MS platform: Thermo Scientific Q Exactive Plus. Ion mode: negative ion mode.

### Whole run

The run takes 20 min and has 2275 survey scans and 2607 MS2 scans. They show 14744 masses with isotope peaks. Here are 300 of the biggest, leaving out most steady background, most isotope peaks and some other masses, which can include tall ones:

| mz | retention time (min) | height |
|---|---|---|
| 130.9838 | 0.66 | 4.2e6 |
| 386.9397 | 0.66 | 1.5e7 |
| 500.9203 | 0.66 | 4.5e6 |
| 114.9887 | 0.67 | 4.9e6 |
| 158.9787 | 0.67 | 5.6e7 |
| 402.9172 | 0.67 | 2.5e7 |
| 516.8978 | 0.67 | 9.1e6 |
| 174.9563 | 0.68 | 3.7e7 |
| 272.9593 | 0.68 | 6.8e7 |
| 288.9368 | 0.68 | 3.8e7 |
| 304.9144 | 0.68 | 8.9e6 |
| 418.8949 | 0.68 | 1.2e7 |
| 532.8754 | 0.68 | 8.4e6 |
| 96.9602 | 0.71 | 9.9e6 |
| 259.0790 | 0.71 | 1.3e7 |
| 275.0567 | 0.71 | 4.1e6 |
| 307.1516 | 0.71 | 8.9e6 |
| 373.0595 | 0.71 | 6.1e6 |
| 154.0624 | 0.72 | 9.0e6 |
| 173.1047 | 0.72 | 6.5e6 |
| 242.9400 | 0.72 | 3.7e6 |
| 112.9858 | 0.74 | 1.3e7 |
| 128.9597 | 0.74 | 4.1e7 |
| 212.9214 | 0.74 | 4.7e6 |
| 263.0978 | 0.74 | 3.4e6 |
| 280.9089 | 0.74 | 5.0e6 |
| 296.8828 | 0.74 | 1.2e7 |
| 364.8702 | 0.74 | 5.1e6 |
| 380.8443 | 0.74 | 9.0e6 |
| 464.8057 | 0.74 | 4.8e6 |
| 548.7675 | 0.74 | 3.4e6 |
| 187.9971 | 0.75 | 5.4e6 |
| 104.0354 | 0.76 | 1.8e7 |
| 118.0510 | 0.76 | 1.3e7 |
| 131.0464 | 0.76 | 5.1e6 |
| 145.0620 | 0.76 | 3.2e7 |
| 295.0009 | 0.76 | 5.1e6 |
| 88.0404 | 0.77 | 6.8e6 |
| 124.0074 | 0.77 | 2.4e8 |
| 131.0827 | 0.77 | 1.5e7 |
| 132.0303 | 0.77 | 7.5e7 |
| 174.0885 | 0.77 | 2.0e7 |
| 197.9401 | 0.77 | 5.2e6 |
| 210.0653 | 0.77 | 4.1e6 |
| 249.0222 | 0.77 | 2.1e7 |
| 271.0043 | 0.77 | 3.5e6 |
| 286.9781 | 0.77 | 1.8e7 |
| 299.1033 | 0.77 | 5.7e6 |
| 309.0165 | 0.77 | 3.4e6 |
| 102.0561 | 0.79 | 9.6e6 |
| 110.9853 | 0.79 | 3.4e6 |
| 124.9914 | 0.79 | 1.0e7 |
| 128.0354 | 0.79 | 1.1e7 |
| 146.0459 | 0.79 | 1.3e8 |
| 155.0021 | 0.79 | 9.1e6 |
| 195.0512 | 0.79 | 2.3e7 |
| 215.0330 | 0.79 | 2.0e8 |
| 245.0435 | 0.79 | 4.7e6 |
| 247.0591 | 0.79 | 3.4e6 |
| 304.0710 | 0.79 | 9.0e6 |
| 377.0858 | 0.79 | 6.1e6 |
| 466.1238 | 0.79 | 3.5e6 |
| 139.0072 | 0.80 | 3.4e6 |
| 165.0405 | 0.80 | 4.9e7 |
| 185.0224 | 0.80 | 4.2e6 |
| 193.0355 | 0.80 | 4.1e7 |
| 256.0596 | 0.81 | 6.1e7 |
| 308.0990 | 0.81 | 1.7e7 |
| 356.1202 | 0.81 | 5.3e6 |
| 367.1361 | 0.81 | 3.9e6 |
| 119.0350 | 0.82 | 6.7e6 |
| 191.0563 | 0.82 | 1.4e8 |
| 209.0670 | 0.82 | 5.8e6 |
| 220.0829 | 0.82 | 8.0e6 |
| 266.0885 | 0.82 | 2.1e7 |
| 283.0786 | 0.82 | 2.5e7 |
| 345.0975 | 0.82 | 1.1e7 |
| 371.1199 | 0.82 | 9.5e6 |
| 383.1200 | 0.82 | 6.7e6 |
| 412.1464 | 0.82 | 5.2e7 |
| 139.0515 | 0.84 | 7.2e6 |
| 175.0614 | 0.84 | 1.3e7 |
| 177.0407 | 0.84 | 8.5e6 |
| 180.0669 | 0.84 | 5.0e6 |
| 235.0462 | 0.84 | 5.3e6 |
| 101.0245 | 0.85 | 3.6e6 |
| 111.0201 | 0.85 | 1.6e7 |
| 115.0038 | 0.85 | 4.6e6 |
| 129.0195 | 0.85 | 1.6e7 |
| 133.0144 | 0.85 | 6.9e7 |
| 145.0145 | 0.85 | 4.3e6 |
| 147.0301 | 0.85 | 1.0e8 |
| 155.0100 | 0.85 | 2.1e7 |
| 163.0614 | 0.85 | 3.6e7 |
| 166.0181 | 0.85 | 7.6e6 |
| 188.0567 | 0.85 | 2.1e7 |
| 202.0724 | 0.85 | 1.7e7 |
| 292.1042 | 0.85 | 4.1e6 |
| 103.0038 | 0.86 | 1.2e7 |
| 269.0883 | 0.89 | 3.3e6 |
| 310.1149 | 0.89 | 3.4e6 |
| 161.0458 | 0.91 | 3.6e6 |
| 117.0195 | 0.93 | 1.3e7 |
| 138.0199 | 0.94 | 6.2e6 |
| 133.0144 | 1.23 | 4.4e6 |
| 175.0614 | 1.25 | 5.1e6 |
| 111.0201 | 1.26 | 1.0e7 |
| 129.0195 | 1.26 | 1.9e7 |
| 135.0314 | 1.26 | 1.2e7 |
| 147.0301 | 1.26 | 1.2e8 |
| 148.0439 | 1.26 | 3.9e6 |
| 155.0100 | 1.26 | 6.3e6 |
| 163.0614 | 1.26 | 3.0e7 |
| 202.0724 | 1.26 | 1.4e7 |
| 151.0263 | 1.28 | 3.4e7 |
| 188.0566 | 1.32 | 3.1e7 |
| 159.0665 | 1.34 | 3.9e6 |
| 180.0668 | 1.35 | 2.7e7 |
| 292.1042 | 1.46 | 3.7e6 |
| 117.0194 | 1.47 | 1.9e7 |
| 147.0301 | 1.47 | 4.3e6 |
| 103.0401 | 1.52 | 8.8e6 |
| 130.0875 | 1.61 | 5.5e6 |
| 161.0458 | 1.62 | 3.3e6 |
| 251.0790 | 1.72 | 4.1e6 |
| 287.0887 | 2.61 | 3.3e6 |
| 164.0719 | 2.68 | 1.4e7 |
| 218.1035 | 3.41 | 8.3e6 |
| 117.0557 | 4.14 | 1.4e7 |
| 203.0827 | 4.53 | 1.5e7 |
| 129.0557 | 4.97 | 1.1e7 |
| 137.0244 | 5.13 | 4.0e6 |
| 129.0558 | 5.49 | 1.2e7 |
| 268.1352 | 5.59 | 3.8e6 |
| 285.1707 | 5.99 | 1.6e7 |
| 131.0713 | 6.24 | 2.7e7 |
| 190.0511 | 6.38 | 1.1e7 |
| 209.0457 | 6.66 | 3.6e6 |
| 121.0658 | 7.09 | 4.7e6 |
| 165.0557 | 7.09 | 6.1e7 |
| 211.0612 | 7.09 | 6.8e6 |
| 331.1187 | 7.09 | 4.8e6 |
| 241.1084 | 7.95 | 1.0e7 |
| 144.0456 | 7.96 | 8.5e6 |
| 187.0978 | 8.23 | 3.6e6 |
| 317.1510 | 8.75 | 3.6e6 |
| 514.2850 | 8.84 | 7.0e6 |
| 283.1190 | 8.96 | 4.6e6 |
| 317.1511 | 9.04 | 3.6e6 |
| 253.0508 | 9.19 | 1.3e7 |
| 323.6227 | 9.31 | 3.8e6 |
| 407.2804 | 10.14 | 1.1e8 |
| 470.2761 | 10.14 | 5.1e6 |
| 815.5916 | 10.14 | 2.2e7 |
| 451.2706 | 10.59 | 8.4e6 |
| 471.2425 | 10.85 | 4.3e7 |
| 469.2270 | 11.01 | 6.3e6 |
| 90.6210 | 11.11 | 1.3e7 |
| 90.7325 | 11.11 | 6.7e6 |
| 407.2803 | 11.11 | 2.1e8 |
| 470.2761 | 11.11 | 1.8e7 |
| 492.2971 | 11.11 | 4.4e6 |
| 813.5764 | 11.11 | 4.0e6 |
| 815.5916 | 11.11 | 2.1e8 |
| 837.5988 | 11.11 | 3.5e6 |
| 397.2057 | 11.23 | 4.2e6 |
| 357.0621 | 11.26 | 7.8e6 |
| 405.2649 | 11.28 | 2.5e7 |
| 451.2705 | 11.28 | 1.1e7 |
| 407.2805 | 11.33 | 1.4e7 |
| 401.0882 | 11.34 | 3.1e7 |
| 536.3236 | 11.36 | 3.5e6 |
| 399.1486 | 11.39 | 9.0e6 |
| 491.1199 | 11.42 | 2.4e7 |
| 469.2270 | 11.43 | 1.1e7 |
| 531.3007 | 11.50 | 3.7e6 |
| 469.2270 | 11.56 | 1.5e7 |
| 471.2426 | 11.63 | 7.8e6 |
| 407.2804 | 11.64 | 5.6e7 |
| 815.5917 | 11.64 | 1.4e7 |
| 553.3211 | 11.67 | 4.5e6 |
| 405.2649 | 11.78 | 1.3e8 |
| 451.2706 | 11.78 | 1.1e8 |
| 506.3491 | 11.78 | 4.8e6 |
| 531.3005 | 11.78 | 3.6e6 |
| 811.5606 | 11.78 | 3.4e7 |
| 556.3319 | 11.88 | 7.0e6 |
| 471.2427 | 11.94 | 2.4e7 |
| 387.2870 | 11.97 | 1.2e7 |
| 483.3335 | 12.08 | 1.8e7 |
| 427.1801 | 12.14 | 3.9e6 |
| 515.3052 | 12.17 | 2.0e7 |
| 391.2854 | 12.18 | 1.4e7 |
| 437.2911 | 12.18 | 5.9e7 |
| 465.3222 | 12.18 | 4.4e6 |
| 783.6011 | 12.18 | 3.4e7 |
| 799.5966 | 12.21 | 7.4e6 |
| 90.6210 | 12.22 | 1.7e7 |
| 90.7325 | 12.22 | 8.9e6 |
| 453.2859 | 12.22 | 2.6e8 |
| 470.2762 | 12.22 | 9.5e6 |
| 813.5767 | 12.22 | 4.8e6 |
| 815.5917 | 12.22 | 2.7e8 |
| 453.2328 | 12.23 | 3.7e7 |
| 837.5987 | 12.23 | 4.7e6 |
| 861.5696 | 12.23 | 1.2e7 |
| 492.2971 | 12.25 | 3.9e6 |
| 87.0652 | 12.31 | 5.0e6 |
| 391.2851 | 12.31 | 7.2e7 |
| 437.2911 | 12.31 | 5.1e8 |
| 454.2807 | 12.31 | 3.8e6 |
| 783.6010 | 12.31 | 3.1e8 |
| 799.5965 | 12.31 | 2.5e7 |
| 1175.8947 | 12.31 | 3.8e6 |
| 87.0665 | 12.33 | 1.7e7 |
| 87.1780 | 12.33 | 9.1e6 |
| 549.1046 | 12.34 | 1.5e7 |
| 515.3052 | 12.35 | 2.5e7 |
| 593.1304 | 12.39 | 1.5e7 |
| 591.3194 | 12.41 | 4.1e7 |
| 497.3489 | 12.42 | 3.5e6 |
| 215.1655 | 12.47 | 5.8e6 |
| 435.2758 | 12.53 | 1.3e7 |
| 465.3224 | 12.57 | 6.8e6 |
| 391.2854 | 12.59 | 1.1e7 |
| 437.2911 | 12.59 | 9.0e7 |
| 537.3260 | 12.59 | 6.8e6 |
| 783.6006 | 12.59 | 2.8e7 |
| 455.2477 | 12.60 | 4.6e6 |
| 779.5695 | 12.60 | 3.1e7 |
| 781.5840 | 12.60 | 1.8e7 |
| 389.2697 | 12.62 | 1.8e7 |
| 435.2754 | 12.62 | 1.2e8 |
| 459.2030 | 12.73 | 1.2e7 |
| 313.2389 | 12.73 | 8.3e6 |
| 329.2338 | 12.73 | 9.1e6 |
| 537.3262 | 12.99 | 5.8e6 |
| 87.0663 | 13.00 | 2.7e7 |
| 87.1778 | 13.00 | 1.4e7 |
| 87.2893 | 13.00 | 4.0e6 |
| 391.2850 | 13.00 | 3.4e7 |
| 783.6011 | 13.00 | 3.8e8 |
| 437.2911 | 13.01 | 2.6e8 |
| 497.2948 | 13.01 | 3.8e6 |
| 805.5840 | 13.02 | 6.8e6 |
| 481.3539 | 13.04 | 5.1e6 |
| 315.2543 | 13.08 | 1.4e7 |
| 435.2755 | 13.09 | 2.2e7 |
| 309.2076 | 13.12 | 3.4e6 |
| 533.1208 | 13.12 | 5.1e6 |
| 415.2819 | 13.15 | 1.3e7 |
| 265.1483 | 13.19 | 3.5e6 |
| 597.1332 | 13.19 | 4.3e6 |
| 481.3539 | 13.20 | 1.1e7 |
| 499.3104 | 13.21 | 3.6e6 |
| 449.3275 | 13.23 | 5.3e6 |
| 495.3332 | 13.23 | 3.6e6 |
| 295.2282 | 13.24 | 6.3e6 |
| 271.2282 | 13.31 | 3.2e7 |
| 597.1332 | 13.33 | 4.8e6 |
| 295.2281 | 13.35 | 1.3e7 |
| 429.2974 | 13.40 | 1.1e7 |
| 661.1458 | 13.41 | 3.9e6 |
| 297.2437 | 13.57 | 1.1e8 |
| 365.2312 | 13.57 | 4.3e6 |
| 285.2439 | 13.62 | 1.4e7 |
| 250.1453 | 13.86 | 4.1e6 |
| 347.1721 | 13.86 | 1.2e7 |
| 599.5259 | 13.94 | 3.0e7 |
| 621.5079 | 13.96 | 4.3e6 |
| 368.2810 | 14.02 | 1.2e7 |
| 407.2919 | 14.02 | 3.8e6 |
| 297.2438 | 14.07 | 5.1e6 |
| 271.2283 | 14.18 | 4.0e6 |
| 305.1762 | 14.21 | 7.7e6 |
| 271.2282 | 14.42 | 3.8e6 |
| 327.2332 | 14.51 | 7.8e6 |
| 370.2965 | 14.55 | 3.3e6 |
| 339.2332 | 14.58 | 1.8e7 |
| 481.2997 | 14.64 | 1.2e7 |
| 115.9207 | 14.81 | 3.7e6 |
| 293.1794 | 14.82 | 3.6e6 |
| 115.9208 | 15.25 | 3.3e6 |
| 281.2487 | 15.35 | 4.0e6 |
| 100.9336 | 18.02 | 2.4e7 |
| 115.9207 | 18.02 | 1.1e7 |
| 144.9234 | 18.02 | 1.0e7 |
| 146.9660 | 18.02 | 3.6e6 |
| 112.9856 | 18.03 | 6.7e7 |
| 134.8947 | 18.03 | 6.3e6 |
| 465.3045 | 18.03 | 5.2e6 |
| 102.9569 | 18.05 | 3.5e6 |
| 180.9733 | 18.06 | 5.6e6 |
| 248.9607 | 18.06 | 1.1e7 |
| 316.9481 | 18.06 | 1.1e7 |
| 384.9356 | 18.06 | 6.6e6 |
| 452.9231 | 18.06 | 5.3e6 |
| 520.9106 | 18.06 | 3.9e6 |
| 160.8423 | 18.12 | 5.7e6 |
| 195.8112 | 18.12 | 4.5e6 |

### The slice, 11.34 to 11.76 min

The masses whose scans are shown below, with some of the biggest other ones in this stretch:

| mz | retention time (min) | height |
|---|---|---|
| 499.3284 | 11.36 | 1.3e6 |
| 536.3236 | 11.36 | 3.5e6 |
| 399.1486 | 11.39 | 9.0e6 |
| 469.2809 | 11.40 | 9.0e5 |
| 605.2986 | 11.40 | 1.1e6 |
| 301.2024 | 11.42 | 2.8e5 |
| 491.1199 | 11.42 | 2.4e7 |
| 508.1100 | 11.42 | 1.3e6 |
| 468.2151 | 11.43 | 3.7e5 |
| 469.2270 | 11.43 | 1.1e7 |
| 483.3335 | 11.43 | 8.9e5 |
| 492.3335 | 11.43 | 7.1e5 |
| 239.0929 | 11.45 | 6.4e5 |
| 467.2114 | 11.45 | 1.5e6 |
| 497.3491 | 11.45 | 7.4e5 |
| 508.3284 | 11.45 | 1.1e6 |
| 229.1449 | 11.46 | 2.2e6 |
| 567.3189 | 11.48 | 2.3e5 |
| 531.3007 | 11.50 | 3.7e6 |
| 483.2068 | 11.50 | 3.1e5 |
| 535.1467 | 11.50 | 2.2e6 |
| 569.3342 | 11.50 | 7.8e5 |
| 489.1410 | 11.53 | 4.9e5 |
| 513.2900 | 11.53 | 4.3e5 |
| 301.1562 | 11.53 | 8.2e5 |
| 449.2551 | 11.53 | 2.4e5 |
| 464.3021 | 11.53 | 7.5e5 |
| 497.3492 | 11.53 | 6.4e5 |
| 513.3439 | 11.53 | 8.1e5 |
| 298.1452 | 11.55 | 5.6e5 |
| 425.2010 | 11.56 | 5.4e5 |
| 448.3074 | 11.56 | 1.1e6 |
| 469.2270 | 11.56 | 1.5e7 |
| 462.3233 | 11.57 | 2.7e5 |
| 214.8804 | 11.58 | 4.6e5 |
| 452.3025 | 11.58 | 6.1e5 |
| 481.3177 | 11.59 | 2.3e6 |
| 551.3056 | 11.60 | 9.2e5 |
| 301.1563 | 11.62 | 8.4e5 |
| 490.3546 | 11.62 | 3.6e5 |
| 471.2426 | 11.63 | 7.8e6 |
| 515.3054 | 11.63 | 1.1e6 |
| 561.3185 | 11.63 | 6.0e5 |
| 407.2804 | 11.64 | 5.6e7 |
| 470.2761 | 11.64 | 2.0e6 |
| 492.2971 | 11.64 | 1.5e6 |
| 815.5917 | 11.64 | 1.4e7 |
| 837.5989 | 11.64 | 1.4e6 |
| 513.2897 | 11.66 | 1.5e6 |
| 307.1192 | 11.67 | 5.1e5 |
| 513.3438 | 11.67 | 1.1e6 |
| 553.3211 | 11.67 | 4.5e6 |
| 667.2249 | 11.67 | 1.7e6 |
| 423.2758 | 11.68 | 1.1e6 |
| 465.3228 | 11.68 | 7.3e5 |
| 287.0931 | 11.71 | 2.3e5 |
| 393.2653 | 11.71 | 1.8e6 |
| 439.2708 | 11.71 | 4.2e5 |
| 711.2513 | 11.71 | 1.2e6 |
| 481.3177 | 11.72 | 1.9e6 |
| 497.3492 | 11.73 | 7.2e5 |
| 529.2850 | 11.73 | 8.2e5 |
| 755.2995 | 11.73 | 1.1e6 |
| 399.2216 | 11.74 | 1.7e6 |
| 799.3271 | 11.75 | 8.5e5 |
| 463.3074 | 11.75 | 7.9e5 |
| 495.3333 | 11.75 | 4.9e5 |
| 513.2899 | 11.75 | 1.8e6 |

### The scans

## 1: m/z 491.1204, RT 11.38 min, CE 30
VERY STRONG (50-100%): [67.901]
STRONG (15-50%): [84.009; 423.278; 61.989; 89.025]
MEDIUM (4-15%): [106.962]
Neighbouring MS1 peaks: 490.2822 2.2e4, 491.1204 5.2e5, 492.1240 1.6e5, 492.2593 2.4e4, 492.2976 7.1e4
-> The ion is C23H23O12-. A better scan would help confirm this. Much of the strong signal is not assigned to this ion.

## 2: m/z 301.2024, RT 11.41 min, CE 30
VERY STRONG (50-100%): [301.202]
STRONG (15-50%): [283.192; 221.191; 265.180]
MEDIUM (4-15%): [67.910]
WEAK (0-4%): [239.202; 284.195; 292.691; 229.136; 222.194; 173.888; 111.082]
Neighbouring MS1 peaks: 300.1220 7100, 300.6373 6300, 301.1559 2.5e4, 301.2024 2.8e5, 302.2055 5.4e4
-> [M-H]- of C16H30O5; a weak lead is xi-8-Hydroxyhexadecanedioic acid, O=C(O)CCCCCCCC(O)CCCCCCC(=O)O or something close to it.
Chance of each structure for C16H30O5 [M-H]-:
- xi-8-Hydroxyhexadecanedioic acid, O=C(O)CCCCCCCC(O)CCCCCCC(=O)O: 34%
- xi-7-Hydroxyhexadecanedioic acid, O=C(O)CCCCCCCCC(O)CCCCCC(=O)O: 8%
- 5-hydroxyhexadecanedioic acid, O=C(O)CCCCCCCCCCC(O)CCCC(=O)O: 5%
- not listed: 53%
Annotated peaks:
- 301.202 precursor
- 283.192 C16H27O4- (H2O lost)
- 265.180 C16H25O3- (2 H2O lost)
- 239.202 C15H27O2- (CH2O3 lost)
- 221.191 C15H25O- (CH4O4 lost)
- 111.082 C7H11O-

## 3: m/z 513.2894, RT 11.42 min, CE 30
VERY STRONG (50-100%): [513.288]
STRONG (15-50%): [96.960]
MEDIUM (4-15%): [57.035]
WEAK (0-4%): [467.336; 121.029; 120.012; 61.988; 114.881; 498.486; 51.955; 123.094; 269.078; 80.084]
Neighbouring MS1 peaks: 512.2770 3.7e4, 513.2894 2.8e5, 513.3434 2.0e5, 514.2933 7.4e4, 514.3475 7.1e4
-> Best ion formula, uncertain: C27H45O7S-. This ion alone may not settle the call.
Annotated peaks:
- 513.288 precursor
- 121.029 C7H5O2-
- 96.960 HO4S-
- 57.035 C3H5O-

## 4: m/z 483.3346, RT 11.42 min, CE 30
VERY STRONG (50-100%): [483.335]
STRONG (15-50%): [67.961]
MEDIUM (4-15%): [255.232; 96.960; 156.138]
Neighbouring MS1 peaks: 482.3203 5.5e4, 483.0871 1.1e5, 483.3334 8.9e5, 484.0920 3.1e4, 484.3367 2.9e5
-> Best ion formula, uncertain: C27H47O7-. A better scan would help confirm this.

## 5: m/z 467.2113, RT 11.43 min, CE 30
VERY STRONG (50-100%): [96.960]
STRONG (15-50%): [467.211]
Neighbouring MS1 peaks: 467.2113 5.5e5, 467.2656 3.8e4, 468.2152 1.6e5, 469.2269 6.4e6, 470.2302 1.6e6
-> Ion C24H35O7S-, likely [M-H]- of C24H36O7S; structure open. A better scan would help confirm this.
Annotated peaks:
- 467.211 precursor
- 96.960 HO4S-

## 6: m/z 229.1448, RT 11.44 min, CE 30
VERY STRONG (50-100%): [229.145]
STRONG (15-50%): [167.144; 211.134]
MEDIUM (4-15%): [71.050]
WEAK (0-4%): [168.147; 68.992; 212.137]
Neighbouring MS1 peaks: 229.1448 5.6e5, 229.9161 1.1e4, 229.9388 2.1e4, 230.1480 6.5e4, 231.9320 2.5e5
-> [M-H]- of C12H22O4; a weak lead is Dodecanedioic acid, O=C(O)CCCCCCCCCCC(=O)O or something close to it. Class: Fatty Acyls.
Annotated peaks:
- 229.145 precursor
- 211.134 C12H19O3- (H2O lost)
- 167.144 C11H19O- (CH2O3 lost)
- 71.050 C4H7O-

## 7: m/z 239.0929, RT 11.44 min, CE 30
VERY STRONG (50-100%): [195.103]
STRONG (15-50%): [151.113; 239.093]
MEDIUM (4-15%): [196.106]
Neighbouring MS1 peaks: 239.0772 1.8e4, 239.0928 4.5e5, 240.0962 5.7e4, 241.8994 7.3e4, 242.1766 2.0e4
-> [M-H]-, C12H16O5, CCCc1oc(CCC(=O)O)c(C(=O)O)c1C, CMPF [level 2].
Annotated peaks:
- 239.093 precursor
- 195.103 C11H15O3- (CO2 lost)
- 151.113 C10H15O- (C2O4 lost)

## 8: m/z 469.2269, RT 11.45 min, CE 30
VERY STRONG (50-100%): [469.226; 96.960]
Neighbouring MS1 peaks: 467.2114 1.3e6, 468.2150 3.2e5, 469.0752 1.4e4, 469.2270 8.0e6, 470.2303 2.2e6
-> Ion C24H37O7S-, likely [M-H]- of C24H38O7S; structure open. A better scan would help confirm this.
Annotated peaks:
- 469.226 precursor
- 96.960 HO4S-

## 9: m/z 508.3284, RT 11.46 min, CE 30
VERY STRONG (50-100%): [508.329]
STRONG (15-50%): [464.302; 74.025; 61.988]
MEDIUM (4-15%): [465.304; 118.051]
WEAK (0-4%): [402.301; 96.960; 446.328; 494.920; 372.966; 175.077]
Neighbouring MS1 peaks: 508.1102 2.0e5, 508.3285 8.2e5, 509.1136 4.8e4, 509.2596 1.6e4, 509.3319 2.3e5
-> The ion is C28H46NO7-.
Annotated peaks:
- 508.329 precursor
- 464.302 C26H42NO6- (C2H4O lost)
- 402.301 C25H40NO3-
- 118.051 C4H8NO3-
- 74.025 C2H4NO2-

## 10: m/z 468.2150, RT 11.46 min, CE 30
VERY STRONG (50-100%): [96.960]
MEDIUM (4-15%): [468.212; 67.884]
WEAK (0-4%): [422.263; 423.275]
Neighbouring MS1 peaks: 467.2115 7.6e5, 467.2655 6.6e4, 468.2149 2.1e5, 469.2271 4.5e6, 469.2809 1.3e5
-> Ion C24H35O7S-, likely [M-H]- of C24H36O7S; structure open. What was isolated is the M+1 isotope of that ion.

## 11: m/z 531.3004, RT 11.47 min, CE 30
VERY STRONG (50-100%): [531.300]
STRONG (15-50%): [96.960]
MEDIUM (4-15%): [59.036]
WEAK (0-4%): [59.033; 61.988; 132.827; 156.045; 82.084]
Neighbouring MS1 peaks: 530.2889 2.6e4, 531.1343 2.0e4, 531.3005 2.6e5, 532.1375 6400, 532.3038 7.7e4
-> Ion C27H47O8S-, likely [M-H]- of C27H48O8S; structure open.
Chance of each structure for C27H48O8S [M-H]-:
- CC(C)C(O)CCC(C)C1CC(OS(=O)(=O)O)C2C3CC(O)C4(O)CC(O)CCC4(C)C3CCC12C: 15%
- 5b-Cyprinol sulfate, CC(CCCC(CO)COS(=O)(=O)O)C1CCC2C3C(O)CC4CC(O)CCC4(C)C3CC(O)C12C: 9%
- CC(C)CCCC(C)C1C(OS(=O)(=O)O)C(O)C2C3CC(O)C4(O)CC(O)CCC4(C)C3CCC21C: 7%
- CC(CCCC(C)C1CC(O)C2C3CC(O)C4(O)CC(O)CCC4(C)C3CCC12C)COS(=O)(=O)O: 4%
- CC(CO)CCCC(C)C1CC(OS(=O)(=O)O)C2C3CC(O)C4(O)CC(O)CCC4(C)C3CCC12C: 4%
- not listed: 61%
Annotated peaks:
- 531.300 precursor
- 96.960 HO4S-

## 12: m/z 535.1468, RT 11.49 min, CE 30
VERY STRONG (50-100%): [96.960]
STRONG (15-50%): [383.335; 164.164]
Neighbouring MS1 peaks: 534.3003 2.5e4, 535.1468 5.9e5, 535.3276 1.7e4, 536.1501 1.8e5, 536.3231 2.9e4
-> Best ion formula, uncertain: C25H27O13-. A better scan would help confirm this.

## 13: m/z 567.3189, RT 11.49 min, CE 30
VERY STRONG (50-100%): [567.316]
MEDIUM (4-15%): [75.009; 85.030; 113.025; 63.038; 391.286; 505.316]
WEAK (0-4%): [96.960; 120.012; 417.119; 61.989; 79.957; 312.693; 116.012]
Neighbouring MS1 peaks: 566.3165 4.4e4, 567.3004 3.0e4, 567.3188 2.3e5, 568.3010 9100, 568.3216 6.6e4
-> The ion is C30H47O10-. Class: Steroids and steroid derivatives.
Annotated peaks:
- 567.316 precursor
- 505.316 C29H45O7- (CH2O3 lost)
- 391.286 C24H39O4-
- 113.025 C5H5O3-
- 85.030 C4H5O2-
- 75.009 C2H3O3-

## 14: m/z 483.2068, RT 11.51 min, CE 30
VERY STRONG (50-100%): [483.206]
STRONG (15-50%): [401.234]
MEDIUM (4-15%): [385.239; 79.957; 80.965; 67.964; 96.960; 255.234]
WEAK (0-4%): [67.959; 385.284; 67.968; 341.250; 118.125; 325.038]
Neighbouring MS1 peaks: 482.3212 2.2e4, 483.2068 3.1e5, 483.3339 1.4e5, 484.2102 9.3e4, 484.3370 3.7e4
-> Best ion formula, uncertain: C24H35O8S-.
Annotated peaks:
- 483.206 precursor
- 401.234 C24H33O5- (H2O3S lost)
- 385.239 C24H33O4- (H2O4S lost)
- 325.038 C14H13O7S-
- 255.234 C16H31O2-
- 96.960 HO4S-
- 80.965 HO3S-

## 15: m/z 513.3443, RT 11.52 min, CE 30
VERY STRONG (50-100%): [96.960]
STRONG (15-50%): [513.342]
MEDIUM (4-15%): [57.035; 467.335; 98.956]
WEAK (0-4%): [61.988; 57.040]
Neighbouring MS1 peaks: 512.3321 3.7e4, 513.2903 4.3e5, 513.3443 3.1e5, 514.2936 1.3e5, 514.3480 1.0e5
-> The ion is C28H49O8-. A better scan would help confirm this. The spectrum may be mixed.

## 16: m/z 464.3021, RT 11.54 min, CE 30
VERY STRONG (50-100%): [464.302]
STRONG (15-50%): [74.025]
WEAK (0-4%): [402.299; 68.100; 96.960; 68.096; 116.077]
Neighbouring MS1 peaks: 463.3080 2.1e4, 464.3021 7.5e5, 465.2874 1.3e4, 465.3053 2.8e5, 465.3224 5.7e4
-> Tentatively glycocholic acid, CC(CCC(=O)NCC(=O)O)C1CCC2C3C(O)CC4CC(O)CCC4(C)C3CC(O)C12C (C26H43NO6, [M-H]-).
Chance of each structure for C26H43NO6 [M-H]-:
- glycocholic acid, CC(CCC(=O)NCC(=O)O)C1CCC2C3C(O)CC4CC(O)CCC4(C)C3CC(O)C12C: 58%
- glycohyocholic acid, CC(CCC(=O)NCC(=O)O)C1CCC2C3C(O)C(O)C4CC(O)CCC4(C)C3CCC12C: 4%
- not listed: 38%
Annotated peaks:
- 464.302 precursor
- 74.025 C2H4NO2-

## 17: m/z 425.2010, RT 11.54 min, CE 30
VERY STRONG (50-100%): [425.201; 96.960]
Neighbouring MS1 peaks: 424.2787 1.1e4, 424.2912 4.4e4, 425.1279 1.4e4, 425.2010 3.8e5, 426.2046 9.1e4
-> Ion C22H33O6S-, likely [M-H]- of C22H34O6S; structure open.
Chance of each structure for C22H34O6S [M-H]-:
- CC(OS(=O)(=O)O)C1CCC2C3CCC4CC(C(=O)O)=CCC4(C)C3CCC12C: 14%
- not listed: 86%
Annotated peaks:
- 425.201 precursor
- 96.960 HO4S-

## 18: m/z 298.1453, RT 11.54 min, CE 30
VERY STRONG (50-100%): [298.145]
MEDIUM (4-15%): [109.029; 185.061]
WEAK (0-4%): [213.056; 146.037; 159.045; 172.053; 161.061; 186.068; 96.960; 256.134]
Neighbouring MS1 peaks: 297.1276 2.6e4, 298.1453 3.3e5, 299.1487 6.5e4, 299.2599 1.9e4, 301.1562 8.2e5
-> Tentatively O=C(C=CC=CC=Cc1ccc(O)c(O)c1)N1CCCCC1 (C18H21NO3, [M-H]-).
Chance of each structure for C18H21NO3 [M-H]-:
- O=C(C=CC=CC=Cc1ccc(O)c(O)c1)N1CCCCC1: 53%
- not listed: 47%
Annotated peaks:
- 298.145 precursor
- 256.134 C16H18NO2- (C2H2O lost)
- 213.056 C13H9O3- (C5H11N lost)
- 186.068 C12H10O2-•
- 185.061 C12H9O2-
- 172.053 C11H8O2-•
- 161.061 C10H9O2-
- 159.045 C10H7O2-
- 146.037 C9H6O2-•
- 109.029 C6H5O2-

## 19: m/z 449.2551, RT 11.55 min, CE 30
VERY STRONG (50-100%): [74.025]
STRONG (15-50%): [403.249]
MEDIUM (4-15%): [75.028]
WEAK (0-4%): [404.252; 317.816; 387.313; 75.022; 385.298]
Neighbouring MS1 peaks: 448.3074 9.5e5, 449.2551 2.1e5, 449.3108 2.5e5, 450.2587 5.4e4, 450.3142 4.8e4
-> Best ion formula, uncertain: C25H37O7-. The spectrum may be mixed.

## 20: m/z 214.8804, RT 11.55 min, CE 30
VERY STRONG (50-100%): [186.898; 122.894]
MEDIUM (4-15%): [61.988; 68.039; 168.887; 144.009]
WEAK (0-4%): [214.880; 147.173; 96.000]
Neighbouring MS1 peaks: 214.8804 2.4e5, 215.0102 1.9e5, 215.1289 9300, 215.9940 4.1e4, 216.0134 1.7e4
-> Reads as inorganic or metal-containing ion.

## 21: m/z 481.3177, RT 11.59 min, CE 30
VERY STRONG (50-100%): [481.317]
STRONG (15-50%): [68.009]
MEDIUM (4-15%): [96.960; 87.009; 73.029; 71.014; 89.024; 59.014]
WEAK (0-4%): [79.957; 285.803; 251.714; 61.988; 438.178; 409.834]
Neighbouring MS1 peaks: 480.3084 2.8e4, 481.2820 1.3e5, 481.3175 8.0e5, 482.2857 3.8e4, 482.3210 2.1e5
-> Best ion formula, uncertain: C27H45O7-. A better scan would help confirm this.

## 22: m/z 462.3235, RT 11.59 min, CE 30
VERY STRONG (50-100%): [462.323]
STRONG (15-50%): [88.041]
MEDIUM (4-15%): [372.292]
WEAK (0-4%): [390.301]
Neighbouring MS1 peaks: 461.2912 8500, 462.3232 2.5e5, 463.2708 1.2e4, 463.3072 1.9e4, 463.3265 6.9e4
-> [M-H]- of C27H45NO5; probably CC(CCC(=O)NCCC(=O)O)C1CCC2C3CCC4CC(O)CCC4(C)C3CC(O)C12C or a near isomer.
Chance of each structure for C27H45NO5 [M-H]-:
- CC(CCC(=O)NCCC(=O)O)C1CCC2C3CCC4CC(O)CCC4(C)C3CC(O)C12C: 17%
- Sarcoursodeoxycholic acid, CC(CCC(=O)N(C)CC(=O)O)C1CCC2C3C(O)CC4CC(O)CCC4(C)C3CCC12C: 10%
- CC(CCC(=O)NCCC(=O)O)C1CCC2C3C(O)CC4CC(O)CCC4(C)C3CCC12C (in silico): 7%
- Ala-DCA, CC(NC(=O)CCC(C)C1CCC2C3CCC4CC(O)CCC4(C)C3CC(O)C12C)C(=O)O: 6%
- CC(CCC(=O)NCCC(=O)O)C1CCC2C3CC(O)C4CC(O)CCC4(C)C3CCC12C (in silico): 3%
- not listed: 57%
Annotated peaks:
- 462.323 precursor
- 390.301 C24H40NO3- (C3H4O2 lost)
- 88.041 C3H6NO2-

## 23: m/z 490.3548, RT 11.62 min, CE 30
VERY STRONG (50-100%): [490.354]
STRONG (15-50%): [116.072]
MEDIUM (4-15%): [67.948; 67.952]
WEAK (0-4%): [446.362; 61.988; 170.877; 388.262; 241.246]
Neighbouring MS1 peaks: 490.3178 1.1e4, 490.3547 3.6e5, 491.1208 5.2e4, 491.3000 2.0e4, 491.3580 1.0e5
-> [M-H]- of C29H49NO5; a weak lead is Val-DCA, CC(C)C(NC(=O)CCC(C)C1CCC2C3CCC4CC(O)CCC4(C)C3CC(O)C12C)C(=O)O or something close to it.
Chance of each structure for C29H49NO5 [M-H]-:
- Val-DCA, CC(C)C(NC(=O)CCC(C)C1CCC2C3CCC4CC(O)CCC4(C)C3CC(O)C12C)C(=O)O: 20%
- not listed: 80%
Annotated peaks:
- 490.354 precursor
- 116.072 C5H10NO2-

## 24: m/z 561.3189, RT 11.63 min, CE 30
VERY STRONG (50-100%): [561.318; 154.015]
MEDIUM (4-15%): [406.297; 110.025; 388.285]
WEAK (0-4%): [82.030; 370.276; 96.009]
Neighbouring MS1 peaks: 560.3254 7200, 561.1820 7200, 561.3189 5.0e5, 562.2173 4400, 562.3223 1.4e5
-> Ion C30H45N2O8-, likely [M-H]- of C30H46N2O8; structure open. Class: Steroids and steroid derivatives.
Annotated peaks:
- 561.318 precursor
- 406.297 C24H40NO4-
- 388.285 C24H38NO3-
- 370.276 C24H36NO2-
- 154.015 C6H4NO4-
- 110.025 C5H4NO2-
- 82.030 C4H4NO-

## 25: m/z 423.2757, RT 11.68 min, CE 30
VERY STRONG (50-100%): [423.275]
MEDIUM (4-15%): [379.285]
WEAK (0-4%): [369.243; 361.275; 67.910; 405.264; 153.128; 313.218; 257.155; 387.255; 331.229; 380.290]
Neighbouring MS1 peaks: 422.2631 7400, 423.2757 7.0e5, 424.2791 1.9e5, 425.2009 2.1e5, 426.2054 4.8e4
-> The ion is C24H39O6-.
Annotated peaks:
- 423.275 precursor
- 405.264 C24H37O5- (H2O lost)
- 379.285 C23H39O4- (CO2 lost)
- 369.243 C24H33O3- (3 H2O lost)
- 361.275 C23H37O3- (CH2O3 lost)
- 313.218 C21H29O2-
- 153.128 C10H17O-

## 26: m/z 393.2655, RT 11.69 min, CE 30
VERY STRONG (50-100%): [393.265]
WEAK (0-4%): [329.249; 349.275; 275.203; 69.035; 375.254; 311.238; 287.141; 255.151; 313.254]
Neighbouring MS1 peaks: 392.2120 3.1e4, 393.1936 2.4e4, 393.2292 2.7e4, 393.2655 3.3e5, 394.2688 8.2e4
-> [M-H]- of C23H38O5; probably Norcholic acid, CC(CC(=O)O)C1CCC2C3C(O)CC4CC(O)CCC4(C)C3CC(O)C12C or a near isomer.
Chance of each structure for C23H38O5 [M-H]-:
- Norcholic acid, CC(CC(=O)O)C1CCC2C3C(O)CC4CC(O)CCC4(C)C3CC(O)C12C: 13%
- CC(CCC(=O)O)C1CCC2C3C(O)CC4CC(O)CCC4C3CC(O)C12C: 8%
- CC(CCC(=O)O)C1CCC2C1C(O)CC1C2C(O)CC2CC(O)CCC21C: 8%
- Noravicholic acid, CC(CC(=O)O)C1C(O)CC2C3C(O)CC4CC(O)CCC4(C)C3CCC21C: 7%
- CC12CCC(O)CC1CC(O)C1C2CC(O)C2(C)C(CCCC(=O)O)CCC12: 5%
- not listed: 59%
Annotated peaks:
- 393.265 precursor
- 375.254 C23H35O4- (H2O lost)
- 349.275 C22H37O3- (CO2 lost)
- 329.249 C22H33O2- (CH2O2 + H2O lost)
- 313.254 C22H33O- (CH4O4 lost)
- 311.238 C22H31O-
- 69.035 C4H5O-

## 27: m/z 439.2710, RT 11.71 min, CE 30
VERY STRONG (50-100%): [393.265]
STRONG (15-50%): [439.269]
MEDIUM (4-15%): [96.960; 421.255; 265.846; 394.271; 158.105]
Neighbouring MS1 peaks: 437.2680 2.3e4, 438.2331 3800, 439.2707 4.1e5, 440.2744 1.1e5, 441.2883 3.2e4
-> Comes out with scan 26, and the two masses fit one molecule, C23H38O5, as [M-H]- there and [M+HCOO]- here. That would make the ion C24H39O7-.
Annotated peaks:
- 439.269 precursor
- 393.265 C23H37O5- (CH2O2 lost)

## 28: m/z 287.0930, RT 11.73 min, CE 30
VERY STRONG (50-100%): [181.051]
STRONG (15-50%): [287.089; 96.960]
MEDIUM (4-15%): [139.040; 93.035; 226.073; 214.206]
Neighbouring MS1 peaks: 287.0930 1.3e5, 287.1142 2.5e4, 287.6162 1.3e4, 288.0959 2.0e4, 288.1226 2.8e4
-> Best ion formula, uncertain: C16H15O5-.
Annotated peaks:
- 287.089 precursor
- 181.051 C9H9O4-
- 139.040 C7H7O3-
- 93.035 C6H5O-

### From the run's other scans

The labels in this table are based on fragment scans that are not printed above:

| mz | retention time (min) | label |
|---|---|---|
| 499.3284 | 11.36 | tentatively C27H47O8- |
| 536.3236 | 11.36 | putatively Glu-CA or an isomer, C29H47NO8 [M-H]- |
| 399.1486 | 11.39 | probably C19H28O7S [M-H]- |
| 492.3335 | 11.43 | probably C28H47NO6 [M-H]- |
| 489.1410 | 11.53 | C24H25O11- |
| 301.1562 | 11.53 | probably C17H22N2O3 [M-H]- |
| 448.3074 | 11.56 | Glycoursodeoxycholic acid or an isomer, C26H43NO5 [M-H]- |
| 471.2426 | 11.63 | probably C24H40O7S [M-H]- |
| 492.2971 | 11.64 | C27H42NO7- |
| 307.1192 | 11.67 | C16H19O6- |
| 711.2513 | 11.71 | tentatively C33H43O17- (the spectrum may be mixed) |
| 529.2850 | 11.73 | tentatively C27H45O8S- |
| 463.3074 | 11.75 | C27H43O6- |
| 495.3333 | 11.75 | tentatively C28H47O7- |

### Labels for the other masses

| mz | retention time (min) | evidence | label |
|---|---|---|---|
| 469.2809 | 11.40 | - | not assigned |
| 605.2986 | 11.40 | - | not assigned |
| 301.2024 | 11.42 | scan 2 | tentatively xi-8-Hydroxyhexadecanedioic acid or an isomer, C16H30O5 [M-H]- |
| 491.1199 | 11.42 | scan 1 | probably C23H23O12- (the spectrum may be mixed) |
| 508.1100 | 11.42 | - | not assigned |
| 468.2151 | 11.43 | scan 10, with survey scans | probably an isotope peak of 467.2114 |
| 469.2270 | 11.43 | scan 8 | probably C24H38O7S [M-H]- |
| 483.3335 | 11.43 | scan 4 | tentatively C27H47O7- |
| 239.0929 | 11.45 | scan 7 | putatively CMPF, C12H16O5 [M-H]- |
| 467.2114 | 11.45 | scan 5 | probably C24H36O7S [M-H]- |
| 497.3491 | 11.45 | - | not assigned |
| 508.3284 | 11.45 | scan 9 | C28H46NO7- |
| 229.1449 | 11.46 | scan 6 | tentatively Dodecanedioic acid or an isomer, C12H22O4 [M-H]- |
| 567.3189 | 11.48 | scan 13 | C30H47O10- |
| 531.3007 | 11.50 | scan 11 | probably C27H48O8S [M-H]- |
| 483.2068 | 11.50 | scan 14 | tentatively C24H35O8S- |
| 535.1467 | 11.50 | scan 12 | tentatively C25H27O13- |
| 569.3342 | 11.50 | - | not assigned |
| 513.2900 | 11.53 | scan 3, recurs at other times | tentatively C27H45O7S- (perhaps background, or a peak's tail) |
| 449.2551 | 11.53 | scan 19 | tentatively C25H37O7- (the spectrum may be mixed) |
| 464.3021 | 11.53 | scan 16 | tentatively glycocholic acid, C26H43NO6 [M-H]- |
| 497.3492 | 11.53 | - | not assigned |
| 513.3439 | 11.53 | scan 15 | probably C28H49O8- (the spectrum may be mixed) |
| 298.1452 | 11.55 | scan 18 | tentatively O=C(C=CC=CC=Cc1ccc(O)c(O)c1)N1CCCCC1, C18H21NO3 [M-H]- |
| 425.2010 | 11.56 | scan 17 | probably C22H34O6S [M-H]- |
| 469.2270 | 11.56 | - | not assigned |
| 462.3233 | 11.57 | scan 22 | likely CC(CCC(=O)NCCC(=O)O)C1CCC2C3CCC4CC(O)CCC4(C)C3CC(O)C12C or an isomer, C27H45NO5 [M-H]- |
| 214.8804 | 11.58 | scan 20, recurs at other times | probably an inorganic or metal-containing ion (perhaps background, or a peak's tail) |
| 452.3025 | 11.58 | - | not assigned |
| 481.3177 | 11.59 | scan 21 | tentatively C27H45O7- |
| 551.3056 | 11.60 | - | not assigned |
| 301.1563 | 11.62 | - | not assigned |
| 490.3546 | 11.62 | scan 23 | tentatively Val-DCA or an isomer, C29H49NO5 [M-H]- |
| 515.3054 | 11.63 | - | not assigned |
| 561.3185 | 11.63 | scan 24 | probably C30H46N2O8 [M-H]- |
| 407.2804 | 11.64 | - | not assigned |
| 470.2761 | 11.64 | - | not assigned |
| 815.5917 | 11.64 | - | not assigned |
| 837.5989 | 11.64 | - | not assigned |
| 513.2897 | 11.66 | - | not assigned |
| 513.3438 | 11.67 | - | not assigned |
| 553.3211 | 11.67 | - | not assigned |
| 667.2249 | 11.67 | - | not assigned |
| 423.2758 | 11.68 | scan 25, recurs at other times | C24H39O6- (perhaps background, or a peak's tail) |
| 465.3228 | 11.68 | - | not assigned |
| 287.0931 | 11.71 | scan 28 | tentatively C16H15O5- |
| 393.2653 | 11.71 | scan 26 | likely Norcholic acid or an isomer, C23H38O5 [M-H]- |
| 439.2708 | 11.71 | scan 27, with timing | probably [M+HCOO]- of the molecule that gives 393.2653 (likely Norcholic acid or an isomer) |
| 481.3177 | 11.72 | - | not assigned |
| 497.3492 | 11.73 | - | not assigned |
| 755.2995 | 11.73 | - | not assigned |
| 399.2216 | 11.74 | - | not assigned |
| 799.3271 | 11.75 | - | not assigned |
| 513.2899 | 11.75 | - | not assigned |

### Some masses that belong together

- At 11.71 min, 2 masses probably come from one molecule, likely Norcholic acid or an isomer (C23H38O5): 393.2653 [M-H]- and 439.2708 [M+HCOO]-.